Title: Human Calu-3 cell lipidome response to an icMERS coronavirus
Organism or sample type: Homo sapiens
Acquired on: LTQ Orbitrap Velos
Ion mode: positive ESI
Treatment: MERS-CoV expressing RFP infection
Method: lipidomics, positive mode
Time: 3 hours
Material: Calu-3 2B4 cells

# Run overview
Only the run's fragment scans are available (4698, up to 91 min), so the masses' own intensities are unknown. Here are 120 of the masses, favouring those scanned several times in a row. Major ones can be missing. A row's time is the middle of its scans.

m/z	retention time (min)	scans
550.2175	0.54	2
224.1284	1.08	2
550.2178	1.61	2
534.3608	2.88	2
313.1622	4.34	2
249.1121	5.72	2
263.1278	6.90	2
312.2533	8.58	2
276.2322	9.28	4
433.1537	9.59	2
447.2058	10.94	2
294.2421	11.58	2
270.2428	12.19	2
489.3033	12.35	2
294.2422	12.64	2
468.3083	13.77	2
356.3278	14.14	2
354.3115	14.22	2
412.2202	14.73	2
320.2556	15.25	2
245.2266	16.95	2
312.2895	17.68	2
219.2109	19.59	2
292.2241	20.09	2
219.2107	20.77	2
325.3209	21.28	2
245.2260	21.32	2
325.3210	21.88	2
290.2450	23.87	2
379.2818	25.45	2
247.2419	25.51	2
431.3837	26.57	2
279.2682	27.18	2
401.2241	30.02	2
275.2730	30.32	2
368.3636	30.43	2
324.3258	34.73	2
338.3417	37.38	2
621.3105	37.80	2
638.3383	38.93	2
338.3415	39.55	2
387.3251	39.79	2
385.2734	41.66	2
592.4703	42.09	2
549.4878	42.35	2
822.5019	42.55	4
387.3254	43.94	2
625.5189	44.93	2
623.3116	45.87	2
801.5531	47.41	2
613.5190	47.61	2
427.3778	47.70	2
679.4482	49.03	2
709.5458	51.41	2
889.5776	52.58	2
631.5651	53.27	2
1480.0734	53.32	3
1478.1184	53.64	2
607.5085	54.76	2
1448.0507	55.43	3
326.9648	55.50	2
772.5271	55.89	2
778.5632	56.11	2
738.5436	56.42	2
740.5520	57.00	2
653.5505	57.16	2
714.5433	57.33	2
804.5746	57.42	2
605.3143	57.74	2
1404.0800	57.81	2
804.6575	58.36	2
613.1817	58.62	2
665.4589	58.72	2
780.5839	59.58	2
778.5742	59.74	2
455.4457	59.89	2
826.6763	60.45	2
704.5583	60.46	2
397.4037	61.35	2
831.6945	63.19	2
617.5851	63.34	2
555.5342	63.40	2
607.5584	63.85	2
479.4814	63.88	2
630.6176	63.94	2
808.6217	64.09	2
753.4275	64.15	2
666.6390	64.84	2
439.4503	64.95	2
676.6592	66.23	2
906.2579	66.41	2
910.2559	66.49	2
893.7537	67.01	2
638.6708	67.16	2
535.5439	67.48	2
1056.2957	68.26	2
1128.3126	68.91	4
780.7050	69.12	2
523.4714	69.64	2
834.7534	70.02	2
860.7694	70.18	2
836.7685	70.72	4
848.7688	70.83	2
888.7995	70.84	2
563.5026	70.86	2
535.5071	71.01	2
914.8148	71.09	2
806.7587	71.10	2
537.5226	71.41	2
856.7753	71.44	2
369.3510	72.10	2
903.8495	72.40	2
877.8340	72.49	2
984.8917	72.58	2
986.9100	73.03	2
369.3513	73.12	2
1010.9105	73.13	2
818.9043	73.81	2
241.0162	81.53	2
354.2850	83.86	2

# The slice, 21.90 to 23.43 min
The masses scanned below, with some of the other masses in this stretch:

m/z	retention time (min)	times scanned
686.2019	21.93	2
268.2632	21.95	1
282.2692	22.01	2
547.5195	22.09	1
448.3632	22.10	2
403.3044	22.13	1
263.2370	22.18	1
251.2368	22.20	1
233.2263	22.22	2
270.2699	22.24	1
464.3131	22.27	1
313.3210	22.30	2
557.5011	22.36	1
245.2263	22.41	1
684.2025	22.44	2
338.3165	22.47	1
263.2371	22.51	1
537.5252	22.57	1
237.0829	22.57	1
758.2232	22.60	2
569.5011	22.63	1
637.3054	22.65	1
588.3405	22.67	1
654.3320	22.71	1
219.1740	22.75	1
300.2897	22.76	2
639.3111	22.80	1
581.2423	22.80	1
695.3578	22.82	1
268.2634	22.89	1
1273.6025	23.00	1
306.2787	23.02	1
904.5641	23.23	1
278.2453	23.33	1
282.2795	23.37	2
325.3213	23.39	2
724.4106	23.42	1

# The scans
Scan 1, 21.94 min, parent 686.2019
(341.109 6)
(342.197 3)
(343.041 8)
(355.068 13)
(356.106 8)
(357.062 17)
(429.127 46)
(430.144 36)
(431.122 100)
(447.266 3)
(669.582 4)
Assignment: Reads as siloxane background ion. A better scan would help confirm this. (p = 0.93)

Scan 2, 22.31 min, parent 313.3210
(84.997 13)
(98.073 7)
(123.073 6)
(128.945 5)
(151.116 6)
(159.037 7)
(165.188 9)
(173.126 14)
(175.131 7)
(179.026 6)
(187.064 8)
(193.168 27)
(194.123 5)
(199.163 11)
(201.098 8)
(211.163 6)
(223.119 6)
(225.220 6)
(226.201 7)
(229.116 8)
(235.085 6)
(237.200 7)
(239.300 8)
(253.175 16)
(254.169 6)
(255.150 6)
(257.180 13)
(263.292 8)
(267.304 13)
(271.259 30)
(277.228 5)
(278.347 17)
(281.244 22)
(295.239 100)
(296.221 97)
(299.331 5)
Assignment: The ion is C19H41N2O+. A better scan would help confirm this. Much of the strong signal is not assigned to this ion.

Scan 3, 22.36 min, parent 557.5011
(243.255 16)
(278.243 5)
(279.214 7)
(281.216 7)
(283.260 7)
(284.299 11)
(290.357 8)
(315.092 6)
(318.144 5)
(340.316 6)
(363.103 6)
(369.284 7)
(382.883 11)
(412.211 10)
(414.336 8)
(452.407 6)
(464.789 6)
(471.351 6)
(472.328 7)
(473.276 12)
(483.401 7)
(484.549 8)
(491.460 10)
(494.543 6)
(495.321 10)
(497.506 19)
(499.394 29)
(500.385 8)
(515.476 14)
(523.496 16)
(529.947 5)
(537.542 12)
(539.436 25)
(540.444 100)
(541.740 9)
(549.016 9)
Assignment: Tentative composition C34H66N2NaO2+. This ion alone may not settle the call. Much of the strong signal is not assigned to this ion.

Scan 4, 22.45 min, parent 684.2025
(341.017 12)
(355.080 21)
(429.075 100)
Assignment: Reads as siloxane background ion. A better scan would help confirm this. (p = 0.93)

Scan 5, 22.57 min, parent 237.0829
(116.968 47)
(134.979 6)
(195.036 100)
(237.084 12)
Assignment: Reads as inorganic or metal-containing ion. (p = 0.93)

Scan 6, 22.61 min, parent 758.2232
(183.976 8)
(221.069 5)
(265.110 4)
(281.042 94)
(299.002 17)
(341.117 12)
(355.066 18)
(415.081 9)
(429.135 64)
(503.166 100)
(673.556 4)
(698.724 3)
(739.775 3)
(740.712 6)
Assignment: Reads as siloxane background ion. A better scan would help confirm this. (p = 0.93)

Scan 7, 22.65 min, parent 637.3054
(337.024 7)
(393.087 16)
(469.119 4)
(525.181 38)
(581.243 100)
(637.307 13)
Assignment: Tentative composition C33H51O8P2+. This ion alone may not settle the call. (p = 0.68).
Peaks:
637.307 precursor
581.243 C29H43O8P2+ (loss of C4H8)
525.181 C25H35O8P2+ (loss of C8H16)
469.119 C21H27O8P2+ (loss of C12H24)
393.087 C15H23O8P2+
337.024 C11H15O8P2+

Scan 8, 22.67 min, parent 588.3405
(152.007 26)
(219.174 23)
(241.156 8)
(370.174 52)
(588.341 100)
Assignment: [M+Na]+ of C33H47N3O5, probably CC(C)(C)c1cc(Cn2c(=O)[nH]c(=O)n(Cc3cc(C(C)(C)C)c(O)c(C(C)(C)C)c3)c2=O)cc(C(C)(C)C)c1O. (p = 0.75). Likely class: Benzene and substituted derivatives.
Peaks:
588.341 precursor
370.174 C18H25N3NaO4+
241.156 C15H22NaO+
219.174 C15H23O+ from *Cc1cc(C(C)(C)C)c(O)c(C(C)(C)C)c1
152.007 C3H3N3NaO3+
Structure candidates for C33H47N3O5 [M+Na]+, most likely first:
CC(C)(C)c1cc(Cn2c(=O)[nH]c(=O)n(Cc3cc(C(C)(C)C)c(O)c(C(C)(C)C)c3)c2=O)cc(C(C)(C)C)c1O, p=0.75
none of these, p=0.25

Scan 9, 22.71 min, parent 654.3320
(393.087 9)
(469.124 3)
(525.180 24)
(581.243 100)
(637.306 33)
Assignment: Tentative composition C33H54NO8P2+. (p = 0.58).
Peaks:
637.306 C33H51O8P2+ (loss of NH3)
581.243 C29H43O8P2+ (loss of C4H11N)
525.180 C25H35O8P2+ (loss of C8H19N)
393.087 C15H23O8P2+
Structure candidates for C33H50O8P2 [M+NH4]+, most likely first:
CC(C)(C)c1ccc(OP2(=O)OCC3(CO2)COP(=O)(Oc2ccc(C(C)(C)C)cc2C(C)(C)C)OC3)c(C(C)(C)C)c1, p=0.33
none of these, p=0.67

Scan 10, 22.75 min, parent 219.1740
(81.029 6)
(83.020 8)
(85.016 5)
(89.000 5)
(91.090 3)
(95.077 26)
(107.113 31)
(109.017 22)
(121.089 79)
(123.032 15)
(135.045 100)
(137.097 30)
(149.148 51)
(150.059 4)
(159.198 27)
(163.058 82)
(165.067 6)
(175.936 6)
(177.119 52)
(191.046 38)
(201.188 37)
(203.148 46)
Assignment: Tentative composition C15H23O+. A better scan would help confirm this. Much of the strong signal is not assigned to this ion.

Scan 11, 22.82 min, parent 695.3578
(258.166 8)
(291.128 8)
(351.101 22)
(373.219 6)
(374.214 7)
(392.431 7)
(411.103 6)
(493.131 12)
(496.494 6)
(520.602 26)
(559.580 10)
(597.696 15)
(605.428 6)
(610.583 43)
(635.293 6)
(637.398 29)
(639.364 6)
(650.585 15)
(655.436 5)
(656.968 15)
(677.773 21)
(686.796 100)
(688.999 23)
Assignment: Tentative composition C35H57N2O8P2+. This ion alone may not settle the call. Much of the strong signal is not assigned to this ion.

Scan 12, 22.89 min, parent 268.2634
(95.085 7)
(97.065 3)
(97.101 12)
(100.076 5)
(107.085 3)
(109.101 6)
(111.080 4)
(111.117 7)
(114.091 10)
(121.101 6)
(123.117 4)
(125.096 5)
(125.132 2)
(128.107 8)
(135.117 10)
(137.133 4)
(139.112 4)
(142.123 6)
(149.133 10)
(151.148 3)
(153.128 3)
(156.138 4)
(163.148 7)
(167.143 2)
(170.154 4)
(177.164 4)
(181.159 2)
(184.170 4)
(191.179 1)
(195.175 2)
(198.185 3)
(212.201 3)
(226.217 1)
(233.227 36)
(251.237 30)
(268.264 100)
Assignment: Likely the lipid FA 17:1 amide (C17H33NO, [M+H]+). (p = 0.81).
Peaks:
268.264 precursor
251.237 C17H31O+ (loss of NH3)
233.227 C17H29+ (loss of H2O + NH3)
212.201 C13H26NO+ (loss of C4H8)
198.185 C12H24NO+ (loss of C5H10)
195.175 C13H23O+ (loss of C4H11N)
191.179 C14H23+
184.170 C11H22NO+ (loss of C6H12)
181.159 C12H21O+ (loss of C5H13N)
170.154 C10H20NO+ (loss of C7H14)
167.143 C11H19O+ (loss of C6H15N)
156.138 C9H18NO+ (loss of C8H16)
153.128 C10H17O+ (loss of C7H17N)
151.148 C11H19+ (loss of C6H15NO)
142.123 C8H16NO+ (loss of C9H18)
139.112 C9H15O+ (loss of C8H19N)
137.133 C10H17+ (loss of C7H17NO)
135.117 C10H15+
128.107 C7H14NO+ (loss of C10H20)
125.132 C9H17+ (loss of C8H17NO)
125.096 C8H13O+ (loss of C9H21N)
123.117 C9H15+ (loss of C8H19NO)
121.101 C9H13+
114.091 C6H12NO+ (loss of C11H22)
111.117 C8H15+ (loss of C9H19NO)
111.080 C7H11O+ (loss of C10H23N)
109.101 C8H13+ (loss of C9H21NO)
107.085 C8H11+
100.076 C5H10NO+ (loss of C12H24)
97.101 C7H13+ (loss of C10H21NO)
97.065 C6H9O+ (loss of C11H25N)
95.085 C7H11+ (loss of C10H23NO)

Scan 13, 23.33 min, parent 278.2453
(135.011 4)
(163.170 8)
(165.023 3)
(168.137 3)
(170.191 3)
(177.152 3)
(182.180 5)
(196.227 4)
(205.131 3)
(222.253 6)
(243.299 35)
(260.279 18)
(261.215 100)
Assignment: Tentative composition C16H33NNaO+. This ion alone may not settle the call.

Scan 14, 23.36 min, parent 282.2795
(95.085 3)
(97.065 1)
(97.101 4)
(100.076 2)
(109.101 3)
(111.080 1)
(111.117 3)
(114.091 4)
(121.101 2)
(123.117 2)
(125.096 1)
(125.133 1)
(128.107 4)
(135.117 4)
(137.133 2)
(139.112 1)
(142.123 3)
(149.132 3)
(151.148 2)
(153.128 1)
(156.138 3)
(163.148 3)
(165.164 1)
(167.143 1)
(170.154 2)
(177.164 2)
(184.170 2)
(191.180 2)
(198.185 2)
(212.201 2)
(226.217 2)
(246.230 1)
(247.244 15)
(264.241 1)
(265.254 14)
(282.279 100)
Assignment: The ion is C18H36NO+. (p = 0.99).
Peaks:
282.279 precursor
226.217 C14H28NO+ (loss of C4H8)
212.201 C13H26NO+ (loss of C5H10)
198.185 C12H24NO+ (loss of C6H12)
184.170 C11H22NO+ (loss of C7H14)
170.154 C10H20NO+ (loss of C8H16)
167.143 C11H19O+ (loss of C7H17N)
165.164 C12H21+ (loss of C6H15NO)
156.138 C9H18NO+ (loss of C9H18)
153.128 C10H17O+ (loss of C8H19N)
151.148 C11H19+ (loss of C7H17NO)
149.132 C11H17+
142.123 C8H16NO+ (loss of C10H20)
139.112 C9H15O+ (loss of C9H21N)
137.133 C10H17+ (loss of C8H19NO)
135.117 C10H15+
128.107 C7H14NO+ (loss of C11H22)
125.133 C9H17+ (loss of C9H19NO)
125.096 C8H13O+ (loss of C10H23N)
123.117 C9H15+ (loss of C9H21NO)
121.101 C9H13+
114.091 C6H12NO+ (loss of C12H24)
111.117 C8H15+ (loss of C10H21NO)
111.080 C7H11O+ (loss of C11H25N)
109.101 C8H13+ (loss of C10H23NO)
100.076 C5H10NO+ (loss of C13H26)
97.101 C7H13+ (loss of C11H23NO)
97.065 C6H9O+ (loss of C12H27N)
95.085 C7H11+ (loss of C11H25NO)

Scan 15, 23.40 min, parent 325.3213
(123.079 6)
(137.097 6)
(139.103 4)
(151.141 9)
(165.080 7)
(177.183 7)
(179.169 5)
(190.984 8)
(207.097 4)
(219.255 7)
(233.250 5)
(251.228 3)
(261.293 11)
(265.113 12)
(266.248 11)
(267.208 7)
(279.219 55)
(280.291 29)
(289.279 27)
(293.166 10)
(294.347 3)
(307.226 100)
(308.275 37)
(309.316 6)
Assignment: Tentative composition C20H41N2O+. A better scan would help confirm this. Much of the strong signal is not assigned to this ion.

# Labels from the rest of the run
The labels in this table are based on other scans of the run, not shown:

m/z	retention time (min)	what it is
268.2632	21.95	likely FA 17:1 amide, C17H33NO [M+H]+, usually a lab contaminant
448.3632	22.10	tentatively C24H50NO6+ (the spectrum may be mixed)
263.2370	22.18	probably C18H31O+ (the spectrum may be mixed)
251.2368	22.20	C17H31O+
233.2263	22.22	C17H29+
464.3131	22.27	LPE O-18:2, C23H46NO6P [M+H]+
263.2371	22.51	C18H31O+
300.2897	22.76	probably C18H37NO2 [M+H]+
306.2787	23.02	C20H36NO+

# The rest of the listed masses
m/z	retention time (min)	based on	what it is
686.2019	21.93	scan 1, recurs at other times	probably a siloxane background ion (perhaps background, or a peak's tail)
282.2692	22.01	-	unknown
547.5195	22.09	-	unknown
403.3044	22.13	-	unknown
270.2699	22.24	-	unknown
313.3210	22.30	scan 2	probably C19H41N2O+ (the spectrum may be mixed)
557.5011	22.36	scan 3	tentatively C34H66N2NaO2+ (the spectrum may be mixed)
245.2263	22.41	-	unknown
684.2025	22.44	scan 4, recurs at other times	probably a siloxane background ion (perhaps background, or a peak's tail)
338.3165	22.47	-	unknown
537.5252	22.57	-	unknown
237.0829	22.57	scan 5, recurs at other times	probably an inorganic or metal-containing ion (perhaps background, or a peak's tail)
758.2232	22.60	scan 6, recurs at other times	probably a siloxane background ion (perhaps background, or a peak's tail)
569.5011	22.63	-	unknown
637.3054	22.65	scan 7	tentatively C33H51O8P2+
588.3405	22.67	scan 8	likely CC(C)(C)c1cc(Cn2c(=O)[nH]c(=O)n(Cc3cc(C(C)(C)C)c(O)c(C(C)(C)C)c3)c2=O)cc(C(C)(C)C)c1O, C33H47N3O5 [M+Na]+, usually a lab contaminant
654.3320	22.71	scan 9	tentatively C33H54NO8P2+
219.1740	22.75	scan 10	tentatively C15H23O+ (the spectrum may be mixed)
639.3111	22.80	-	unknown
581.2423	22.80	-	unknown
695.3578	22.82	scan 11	tentatively C35H57N2O8P2+ (the spectrum may be mixed)
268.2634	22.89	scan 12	likely FA 17:1 amide, C17H33NO [M+H]+, usually a lab contaminant
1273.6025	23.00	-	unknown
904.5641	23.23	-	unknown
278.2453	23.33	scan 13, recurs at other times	tentatively C16H33NNaO+ (perhaps background, or a peak's tail)
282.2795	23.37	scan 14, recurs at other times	C18H36NO+ (perhaps background, or a peak's tail)
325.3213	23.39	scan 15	tentatively C20H41N2O+ (the spectrum may be mixed)
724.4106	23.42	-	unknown